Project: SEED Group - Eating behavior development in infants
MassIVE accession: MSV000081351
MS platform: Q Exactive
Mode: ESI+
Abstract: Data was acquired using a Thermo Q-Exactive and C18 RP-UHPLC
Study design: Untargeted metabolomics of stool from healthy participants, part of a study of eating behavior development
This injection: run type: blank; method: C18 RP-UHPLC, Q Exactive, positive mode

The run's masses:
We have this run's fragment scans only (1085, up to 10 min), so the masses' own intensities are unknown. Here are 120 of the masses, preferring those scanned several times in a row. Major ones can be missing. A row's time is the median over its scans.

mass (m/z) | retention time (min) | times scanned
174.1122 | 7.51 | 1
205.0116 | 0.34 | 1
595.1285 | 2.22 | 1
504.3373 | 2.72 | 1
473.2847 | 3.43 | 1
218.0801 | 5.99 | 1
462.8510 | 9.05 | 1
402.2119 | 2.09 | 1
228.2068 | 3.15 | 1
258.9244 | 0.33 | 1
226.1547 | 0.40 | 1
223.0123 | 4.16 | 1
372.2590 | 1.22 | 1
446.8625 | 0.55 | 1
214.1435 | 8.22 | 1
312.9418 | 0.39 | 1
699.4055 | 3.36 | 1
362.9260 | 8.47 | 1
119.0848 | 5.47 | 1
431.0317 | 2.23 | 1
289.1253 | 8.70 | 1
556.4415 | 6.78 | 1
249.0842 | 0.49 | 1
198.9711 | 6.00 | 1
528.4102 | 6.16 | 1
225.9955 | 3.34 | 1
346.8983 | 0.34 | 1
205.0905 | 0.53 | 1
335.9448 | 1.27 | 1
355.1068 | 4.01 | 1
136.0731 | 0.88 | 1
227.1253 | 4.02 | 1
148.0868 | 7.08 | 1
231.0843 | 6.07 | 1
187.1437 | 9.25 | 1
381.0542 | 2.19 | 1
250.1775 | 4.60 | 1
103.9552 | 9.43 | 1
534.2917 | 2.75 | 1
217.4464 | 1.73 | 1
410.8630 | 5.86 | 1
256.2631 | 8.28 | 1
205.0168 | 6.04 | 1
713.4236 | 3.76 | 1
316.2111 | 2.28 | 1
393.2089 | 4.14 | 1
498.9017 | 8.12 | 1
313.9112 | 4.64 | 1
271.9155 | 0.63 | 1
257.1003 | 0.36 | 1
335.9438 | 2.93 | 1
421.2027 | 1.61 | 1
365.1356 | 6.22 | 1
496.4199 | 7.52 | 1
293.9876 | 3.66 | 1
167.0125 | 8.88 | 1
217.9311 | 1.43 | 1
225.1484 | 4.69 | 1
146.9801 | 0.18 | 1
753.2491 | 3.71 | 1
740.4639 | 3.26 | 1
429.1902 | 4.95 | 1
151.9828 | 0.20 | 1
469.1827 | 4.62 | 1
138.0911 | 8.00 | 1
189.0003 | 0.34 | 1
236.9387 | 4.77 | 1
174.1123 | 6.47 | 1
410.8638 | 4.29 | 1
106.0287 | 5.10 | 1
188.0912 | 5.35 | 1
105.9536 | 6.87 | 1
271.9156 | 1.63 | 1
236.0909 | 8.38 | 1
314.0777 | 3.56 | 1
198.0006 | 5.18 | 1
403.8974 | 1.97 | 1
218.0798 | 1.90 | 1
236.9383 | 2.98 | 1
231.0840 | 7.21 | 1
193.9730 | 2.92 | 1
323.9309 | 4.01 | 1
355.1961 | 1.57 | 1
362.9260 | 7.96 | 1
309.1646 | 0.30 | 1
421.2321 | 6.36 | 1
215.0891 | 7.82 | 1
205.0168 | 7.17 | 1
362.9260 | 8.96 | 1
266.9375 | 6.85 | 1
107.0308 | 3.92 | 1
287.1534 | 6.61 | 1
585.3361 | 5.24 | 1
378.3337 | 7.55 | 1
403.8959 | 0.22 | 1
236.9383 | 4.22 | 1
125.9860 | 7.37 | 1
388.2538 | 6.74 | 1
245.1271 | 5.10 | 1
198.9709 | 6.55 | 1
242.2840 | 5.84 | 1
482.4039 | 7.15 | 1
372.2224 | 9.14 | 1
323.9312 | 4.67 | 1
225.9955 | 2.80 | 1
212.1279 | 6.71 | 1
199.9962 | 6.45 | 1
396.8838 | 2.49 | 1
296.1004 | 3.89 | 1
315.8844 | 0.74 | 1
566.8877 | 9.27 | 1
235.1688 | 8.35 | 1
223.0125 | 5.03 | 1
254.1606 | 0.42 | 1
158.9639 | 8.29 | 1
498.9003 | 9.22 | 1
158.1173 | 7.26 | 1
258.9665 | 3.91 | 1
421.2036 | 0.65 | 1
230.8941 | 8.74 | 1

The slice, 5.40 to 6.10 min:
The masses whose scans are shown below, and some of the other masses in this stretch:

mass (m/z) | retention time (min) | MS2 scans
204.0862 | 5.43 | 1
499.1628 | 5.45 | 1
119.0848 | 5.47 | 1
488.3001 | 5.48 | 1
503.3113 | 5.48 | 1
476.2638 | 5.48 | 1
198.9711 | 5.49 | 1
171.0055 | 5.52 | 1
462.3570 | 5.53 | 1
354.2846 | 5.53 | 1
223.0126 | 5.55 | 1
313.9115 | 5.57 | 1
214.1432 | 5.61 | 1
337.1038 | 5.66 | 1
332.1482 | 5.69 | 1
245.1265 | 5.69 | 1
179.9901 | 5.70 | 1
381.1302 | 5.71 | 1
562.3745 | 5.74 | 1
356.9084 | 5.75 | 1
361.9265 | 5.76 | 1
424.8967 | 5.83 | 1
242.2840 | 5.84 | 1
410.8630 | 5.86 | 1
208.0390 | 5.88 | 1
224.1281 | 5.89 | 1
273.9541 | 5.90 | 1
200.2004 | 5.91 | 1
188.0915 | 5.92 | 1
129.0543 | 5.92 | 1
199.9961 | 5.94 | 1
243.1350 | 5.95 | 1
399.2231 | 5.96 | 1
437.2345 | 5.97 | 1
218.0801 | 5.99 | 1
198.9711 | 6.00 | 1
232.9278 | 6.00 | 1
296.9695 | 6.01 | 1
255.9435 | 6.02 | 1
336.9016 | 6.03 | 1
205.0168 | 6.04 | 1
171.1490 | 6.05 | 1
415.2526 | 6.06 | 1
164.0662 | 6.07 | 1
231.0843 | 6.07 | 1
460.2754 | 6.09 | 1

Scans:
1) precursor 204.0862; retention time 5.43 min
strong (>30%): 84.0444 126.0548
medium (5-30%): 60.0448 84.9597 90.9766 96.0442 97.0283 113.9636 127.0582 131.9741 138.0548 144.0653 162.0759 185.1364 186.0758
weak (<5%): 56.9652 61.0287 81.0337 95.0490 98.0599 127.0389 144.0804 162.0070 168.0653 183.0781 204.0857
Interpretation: The ion is C8H14NO5+.
Peak formulas, by exact mass: 60.0448 C2H6NO+; 84.0444 C4H6NO+; 96.0442 C5H6NO+; 97.0283 C5H5O2+; 126.0548 C6H8NO2+ (C2H6O3 lost); 138.0548 C7H8NO2+; 144.0653 C6H10NO3+ (C2H4O2 lost); 162.0759 C6H12NO4+ (C2H2O lost); 186.0758 C8H12NO4+ (H2O lost); 204.0857 C8H14NO5+ precursor

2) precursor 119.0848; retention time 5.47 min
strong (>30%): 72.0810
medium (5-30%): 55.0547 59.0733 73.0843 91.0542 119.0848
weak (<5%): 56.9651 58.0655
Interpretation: By mass alone: 91.0542 C7H7+, 55.0547 C4H7+.

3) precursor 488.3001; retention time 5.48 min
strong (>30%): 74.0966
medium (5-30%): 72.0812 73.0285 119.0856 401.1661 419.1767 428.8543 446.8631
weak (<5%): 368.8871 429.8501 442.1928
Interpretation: Formula candidates: C28H42NO6+, score 0.53. If C28H42NO6+: assigned ions: 119.0856 C9H11+, 73.0285 C3H5O2+.

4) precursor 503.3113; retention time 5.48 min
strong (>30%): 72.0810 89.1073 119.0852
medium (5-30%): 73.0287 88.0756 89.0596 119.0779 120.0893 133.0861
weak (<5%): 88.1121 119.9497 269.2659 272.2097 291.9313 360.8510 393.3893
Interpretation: Formula candidates: C28H43N2O6+, score 0.53. If C28H43N2O6+: assigned product ions: 119.0852 C9H11+, 89.1073 C4H13N2+, 88.1121 C5H14N+, 88.0756 C4H10NO+, 73.0287 C3H5O2+, 72.0810 C4H10N+.

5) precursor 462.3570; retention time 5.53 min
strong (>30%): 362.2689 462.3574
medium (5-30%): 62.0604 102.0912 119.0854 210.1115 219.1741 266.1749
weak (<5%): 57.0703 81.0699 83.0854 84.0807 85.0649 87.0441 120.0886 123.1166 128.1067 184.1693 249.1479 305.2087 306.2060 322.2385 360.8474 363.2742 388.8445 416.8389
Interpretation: Likely formula C28H47NO4 ([M+H]+, ion C28H48NO4+).
Peak formulas, by exact mass: 57.0703 C4H9+; 62.0604 C2H8NO+; 81.0699 C6H9+; 84.0807 C5H10N+; 85.0649 C5H9O+; 87.0441 C4H7O2+; 102.0912 C5H12NO+; 119.0854 C9H11+; 123.1166 C9H15+; 128.1067 C7H14NO+; 184.1693 C11H22NO+; 210.1115 C11H16NO3+; 219.1741 C15H23O+; 266.1749 C15H24NO3+; 306.2060 C18H28NO3+; 322.2385 C19H32NO3+; 362.2689 C22H36NO3+; 462.3574 C28H48NO4+ precursor
Possible structures for C28H47NO4 [M+H]+ (probability): CC(C)(C)c1cc(CCC(=O)OCCN2C(C)(C)CC(O)CC2(C)C)cc(C(C)(C)C)c1O (in silico) 0.18; CC(C)(C)c1cc(CCC(=O)OC2CC(C)(C)N(CCO)C(C)(C)C2)cc(C(C)(C)C)c1O 0.06; CCCCc1cc(CCC(=O)OCCN2C(C)(C)CC(O)CC2(C)C)cc(CCCC)c1O 0.05; other 0.71

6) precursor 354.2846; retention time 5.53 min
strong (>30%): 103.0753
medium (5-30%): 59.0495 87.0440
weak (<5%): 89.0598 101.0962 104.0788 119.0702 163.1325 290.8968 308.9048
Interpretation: Likely formula C17H36O6 ([M+NH4]+, ion C17H40NO6+). Likely class: Organooxygen compounds.
Peak formulas, by exact mass: 59.0495 C3H7O+; 87.0440 C4H7O2+; 89.0598 C4H9O2+; 103.0753 C5H11O2+
Possible structures for C17H36O6 [M+NH4]+ (probability): CCCCOCCOCCOCOCCOCCOCCCC 0.25; other 0.75

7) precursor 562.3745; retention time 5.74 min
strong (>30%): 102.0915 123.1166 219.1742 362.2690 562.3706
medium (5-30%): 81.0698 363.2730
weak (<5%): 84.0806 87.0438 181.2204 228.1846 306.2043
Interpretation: Ion formula probably C32H52NO7+.
Peak formulas, by exact mass: 81.0698 C6H9+; 84.0806 C5H10N+; 87.0438 C4H7O2+; 102.0915 C5H12NO+; 123.1166 C9H15+; 219.1742 C15H23O+; 362.2690 C22H36NO3+; 562.3706 C32H52NO7+ precursor
Possible structures for C32H51NO7 [M+H]+ (probability): CC(C)(C)c1cc(CCC(=O)OCCN2C(C)(C)CC(OC(=O)CCC(=O)O)CC2(C)C)cc(C(C)(C)C)c1O (in silico) 0.19; other 0.81

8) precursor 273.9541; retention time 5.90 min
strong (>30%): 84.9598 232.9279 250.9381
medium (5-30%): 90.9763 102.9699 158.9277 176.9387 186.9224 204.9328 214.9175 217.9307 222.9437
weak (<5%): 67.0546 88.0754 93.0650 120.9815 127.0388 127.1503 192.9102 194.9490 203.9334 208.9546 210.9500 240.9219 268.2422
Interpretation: Reads as inorganic or metal-containing ion.

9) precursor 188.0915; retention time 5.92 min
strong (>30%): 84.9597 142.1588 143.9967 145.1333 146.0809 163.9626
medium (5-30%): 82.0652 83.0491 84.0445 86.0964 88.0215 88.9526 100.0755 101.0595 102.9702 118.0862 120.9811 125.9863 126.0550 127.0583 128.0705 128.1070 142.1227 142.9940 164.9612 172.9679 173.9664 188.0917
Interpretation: Ion formula probably C8H14NO4+. Some main peaks are unassigned, so the spectrum may be mixed.

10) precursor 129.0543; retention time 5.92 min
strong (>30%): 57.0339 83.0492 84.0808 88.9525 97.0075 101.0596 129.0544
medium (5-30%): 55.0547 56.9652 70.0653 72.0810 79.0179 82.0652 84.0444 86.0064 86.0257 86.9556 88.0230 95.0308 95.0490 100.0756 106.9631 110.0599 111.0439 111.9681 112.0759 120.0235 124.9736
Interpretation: Losses from the precursor: H2O to 111.0439, CO to 101.0596, CH2O2 to 83.0492, C2H2O3 to 55.0547. By mass alone: 111.0439 C6H7O2+, 101.0596 C5H9O2+, 95.0490 C6H7O+, 84.0444 C4H6NO+, 83.0492 C5H7O+, 57.0339 C3H5O+, 55.0547 C4H7+.

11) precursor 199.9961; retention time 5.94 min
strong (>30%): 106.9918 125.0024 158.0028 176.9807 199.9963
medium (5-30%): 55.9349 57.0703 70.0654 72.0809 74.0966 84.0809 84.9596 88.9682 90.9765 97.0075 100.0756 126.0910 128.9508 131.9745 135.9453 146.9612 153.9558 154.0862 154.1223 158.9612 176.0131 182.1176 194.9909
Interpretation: Unassigned.

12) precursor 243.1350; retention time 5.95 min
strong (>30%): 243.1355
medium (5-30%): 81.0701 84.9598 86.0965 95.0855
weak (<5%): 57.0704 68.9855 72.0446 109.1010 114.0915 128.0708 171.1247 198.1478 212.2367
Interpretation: Losses from the precursor: C5H7NO3 to 114.0915. By mass alone: 128.0708 C6H10NO2+, 114.0915 C6H12NO+, 109.1010 C8H13+, 95.0855 C7H11+, 86.0965 C5H12N+, 81.0701 C6H9+, 72.0446 C3H6NO+, 57.0704 C4H9+.

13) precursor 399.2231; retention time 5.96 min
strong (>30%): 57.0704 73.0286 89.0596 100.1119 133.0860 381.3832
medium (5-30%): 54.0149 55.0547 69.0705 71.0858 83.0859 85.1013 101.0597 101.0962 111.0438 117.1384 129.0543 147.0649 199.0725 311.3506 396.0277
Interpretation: Likely formula C17H34O10 ([M+H]+, ion C17H35O10+). This scan alone may not settle the call.
Peak formulas, by exact mass: 55.0547 C4H7+; 57.0704 C4H9+; 69.0705 C5H9+; 71.0858 C5H11+; 73.0286 C3H5O2+; 83.0859 C6H11+; 85.1013 C6H13+; 89.0596 C4H9O2+; 101.0597 C5H9O2+; 101.0962 C6H13O+; 111.0438 C6H7O2+; 129.0543 C6H9O3+; 133.0860 C6H13O3+; 147.0649 C6H11O4+
Possible structures for C17H34O10 [M+H]+ (probability): O=COCCOCCOCCOCCOCCOCCOCCOCCO (in silico) 0.12; O=C(O)CCOCCOCCOCCOCCOCCOCCOCCO 0.11; other 0.77

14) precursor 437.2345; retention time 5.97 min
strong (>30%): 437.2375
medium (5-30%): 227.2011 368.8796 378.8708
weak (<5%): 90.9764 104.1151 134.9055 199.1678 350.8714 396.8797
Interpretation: Ion formula probably C18H38NaO10+. This ion alone may not settle the call.

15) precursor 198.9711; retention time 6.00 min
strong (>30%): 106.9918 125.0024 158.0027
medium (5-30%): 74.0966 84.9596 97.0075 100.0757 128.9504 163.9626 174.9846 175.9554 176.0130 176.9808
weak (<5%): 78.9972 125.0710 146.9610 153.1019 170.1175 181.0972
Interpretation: Reads as inorganic or metal-containing ion. This scan alone may not settle the call.

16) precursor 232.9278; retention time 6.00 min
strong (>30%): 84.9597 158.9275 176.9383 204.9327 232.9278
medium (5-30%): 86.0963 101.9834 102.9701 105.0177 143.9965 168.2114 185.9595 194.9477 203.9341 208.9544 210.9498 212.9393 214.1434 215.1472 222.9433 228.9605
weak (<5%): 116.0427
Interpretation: Reads as inorganic or metal-containing ion.

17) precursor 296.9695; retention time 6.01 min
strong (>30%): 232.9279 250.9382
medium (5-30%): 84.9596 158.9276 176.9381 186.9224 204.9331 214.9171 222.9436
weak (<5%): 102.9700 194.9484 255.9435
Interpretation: Reads as inorganic or metal-containing ion.

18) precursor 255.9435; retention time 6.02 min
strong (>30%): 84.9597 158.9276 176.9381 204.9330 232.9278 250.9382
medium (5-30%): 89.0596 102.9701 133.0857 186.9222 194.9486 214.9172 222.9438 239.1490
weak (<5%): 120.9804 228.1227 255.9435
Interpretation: Reads as inorganic or metal-containing ion.

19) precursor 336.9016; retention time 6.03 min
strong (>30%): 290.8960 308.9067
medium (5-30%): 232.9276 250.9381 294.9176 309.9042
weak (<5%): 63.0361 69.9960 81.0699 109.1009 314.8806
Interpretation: Reads as inorganic or metal-containing ion.

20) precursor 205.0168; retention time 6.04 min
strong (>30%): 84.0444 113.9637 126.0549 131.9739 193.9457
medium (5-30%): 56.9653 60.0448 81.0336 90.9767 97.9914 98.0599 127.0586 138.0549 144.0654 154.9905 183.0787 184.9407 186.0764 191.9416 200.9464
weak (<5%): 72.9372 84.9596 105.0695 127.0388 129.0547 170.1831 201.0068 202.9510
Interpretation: Reads as inorganic or metal-containing ion. This scan alone may not settle the call.

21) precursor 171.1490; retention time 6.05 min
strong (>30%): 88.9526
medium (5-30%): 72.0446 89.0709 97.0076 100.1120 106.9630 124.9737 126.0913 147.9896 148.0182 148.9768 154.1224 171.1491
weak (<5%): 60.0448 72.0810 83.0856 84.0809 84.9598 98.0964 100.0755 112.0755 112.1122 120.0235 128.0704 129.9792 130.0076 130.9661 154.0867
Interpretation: Ion formula probably C9H19N2O+. Some main peaks are unassigned, so the spectrum may be mixed.

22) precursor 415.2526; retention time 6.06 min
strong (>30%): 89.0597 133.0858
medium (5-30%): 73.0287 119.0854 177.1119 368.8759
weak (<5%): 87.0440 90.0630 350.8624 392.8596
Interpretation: [M+H]+ of C18H38O10, probably Nonaethylene glycol, OCCOCCOCCOCCOCCOCCOCCOCCOCCO. Likely class: Organooxygen compounds.
Peak formulas, by exact mass: 73.0287 C3H5O2+; 89.0597 C4H9O2+; 119.0854 C9H11+; 133.0858 C6H13O3+; 177.1119 C8H17O4+
Possible structures for C18H38O10 [M+H]+ (probability): Nonaethylene glycol, OCCOCCOCCOCCOCCOCCOCCOCCOCCO 0.88; other 0.12

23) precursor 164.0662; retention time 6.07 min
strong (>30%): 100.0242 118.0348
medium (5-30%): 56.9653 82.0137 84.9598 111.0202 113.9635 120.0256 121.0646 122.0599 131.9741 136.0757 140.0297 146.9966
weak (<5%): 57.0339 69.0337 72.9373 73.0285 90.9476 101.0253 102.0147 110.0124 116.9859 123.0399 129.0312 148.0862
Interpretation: No annotation.

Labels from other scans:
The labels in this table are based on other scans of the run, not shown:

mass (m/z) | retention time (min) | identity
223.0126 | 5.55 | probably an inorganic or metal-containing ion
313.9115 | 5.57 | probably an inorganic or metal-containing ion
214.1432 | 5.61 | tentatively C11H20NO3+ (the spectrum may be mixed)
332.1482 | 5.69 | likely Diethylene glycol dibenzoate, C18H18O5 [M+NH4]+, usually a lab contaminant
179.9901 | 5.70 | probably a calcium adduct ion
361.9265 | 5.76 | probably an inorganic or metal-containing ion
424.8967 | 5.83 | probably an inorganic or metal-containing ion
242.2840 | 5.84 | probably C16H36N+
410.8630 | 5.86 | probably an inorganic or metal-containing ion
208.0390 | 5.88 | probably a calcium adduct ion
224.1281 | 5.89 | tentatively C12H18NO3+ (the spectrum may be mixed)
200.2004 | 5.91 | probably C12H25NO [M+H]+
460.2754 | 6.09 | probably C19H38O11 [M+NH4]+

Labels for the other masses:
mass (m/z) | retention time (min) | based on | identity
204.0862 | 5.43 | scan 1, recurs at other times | C8H14NO5+ (perhaps background, or a peak's tail)
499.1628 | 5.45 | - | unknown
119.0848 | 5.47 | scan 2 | unknown
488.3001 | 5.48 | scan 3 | unknown
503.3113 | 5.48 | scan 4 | unknown
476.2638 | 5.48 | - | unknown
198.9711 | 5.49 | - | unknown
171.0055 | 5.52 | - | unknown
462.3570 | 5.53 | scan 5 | probably C28H47NO4 [M+H]+
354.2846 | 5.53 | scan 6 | probably C17H36O6 [M+NH4]+
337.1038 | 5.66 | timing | probably [M+Na]+ of the molecule that gives 332.1482 (likely Diethylene glycol dibenzoate), usually a lab contaminant
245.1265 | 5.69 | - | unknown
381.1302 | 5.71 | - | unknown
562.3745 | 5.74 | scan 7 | tentatively C32H52NO7+
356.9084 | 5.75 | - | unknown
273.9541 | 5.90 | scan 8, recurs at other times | probably an inorganic or metal-containing ion (perhaps background, or a peak's tail)
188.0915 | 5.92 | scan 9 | tentatively C8H14NO4+ (the spectrum may be mixed)
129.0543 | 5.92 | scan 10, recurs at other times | unknown (perhaps background, or a peak's tail)
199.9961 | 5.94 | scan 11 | unknown
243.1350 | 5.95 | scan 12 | unknown
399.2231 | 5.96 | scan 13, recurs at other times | probably C17H34O10 [M+H]+ (perhaps background, or a peak's tail)
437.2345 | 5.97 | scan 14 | tentatively C18H38NaO10+
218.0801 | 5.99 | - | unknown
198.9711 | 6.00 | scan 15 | probably an inorganic or metal-containing ion
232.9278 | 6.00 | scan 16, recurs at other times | probably an inorganic or metal-containing ion (perhaps background, or a peak's tail)
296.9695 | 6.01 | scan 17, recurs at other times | probably an inorganic or metal-containing ion (perhaps background, or a peak's tail)
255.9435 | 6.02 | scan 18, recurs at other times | probably an inorganic or metal-containing ion (perhaps background, or a peak's tail)
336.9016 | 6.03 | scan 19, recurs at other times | probably an inorganic or metal-containing ion (perhaps background, or a peak's tail)
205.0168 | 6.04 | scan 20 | probably an inorganic or metal-containing ion
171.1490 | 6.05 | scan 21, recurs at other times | tentatively C9H19N2O+ (the spectrum may be mixed) (perhaps background, or a peak's tail)
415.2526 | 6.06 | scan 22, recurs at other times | likely Nonaethylene glycol, C18H38O10 [M+H]+, usually a lab contaminant (perhaps background, or a peak's tail)
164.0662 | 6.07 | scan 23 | unknown
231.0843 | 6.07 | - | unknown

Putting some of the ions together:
- At 5.69 min, 2 masses probably come from one molecule, likely Diethylene glycol dibenzoate (C18H18O5), usually a lab contaminant: 332.1482 [M+NH4]+ and 337.1038 [M+Na]+.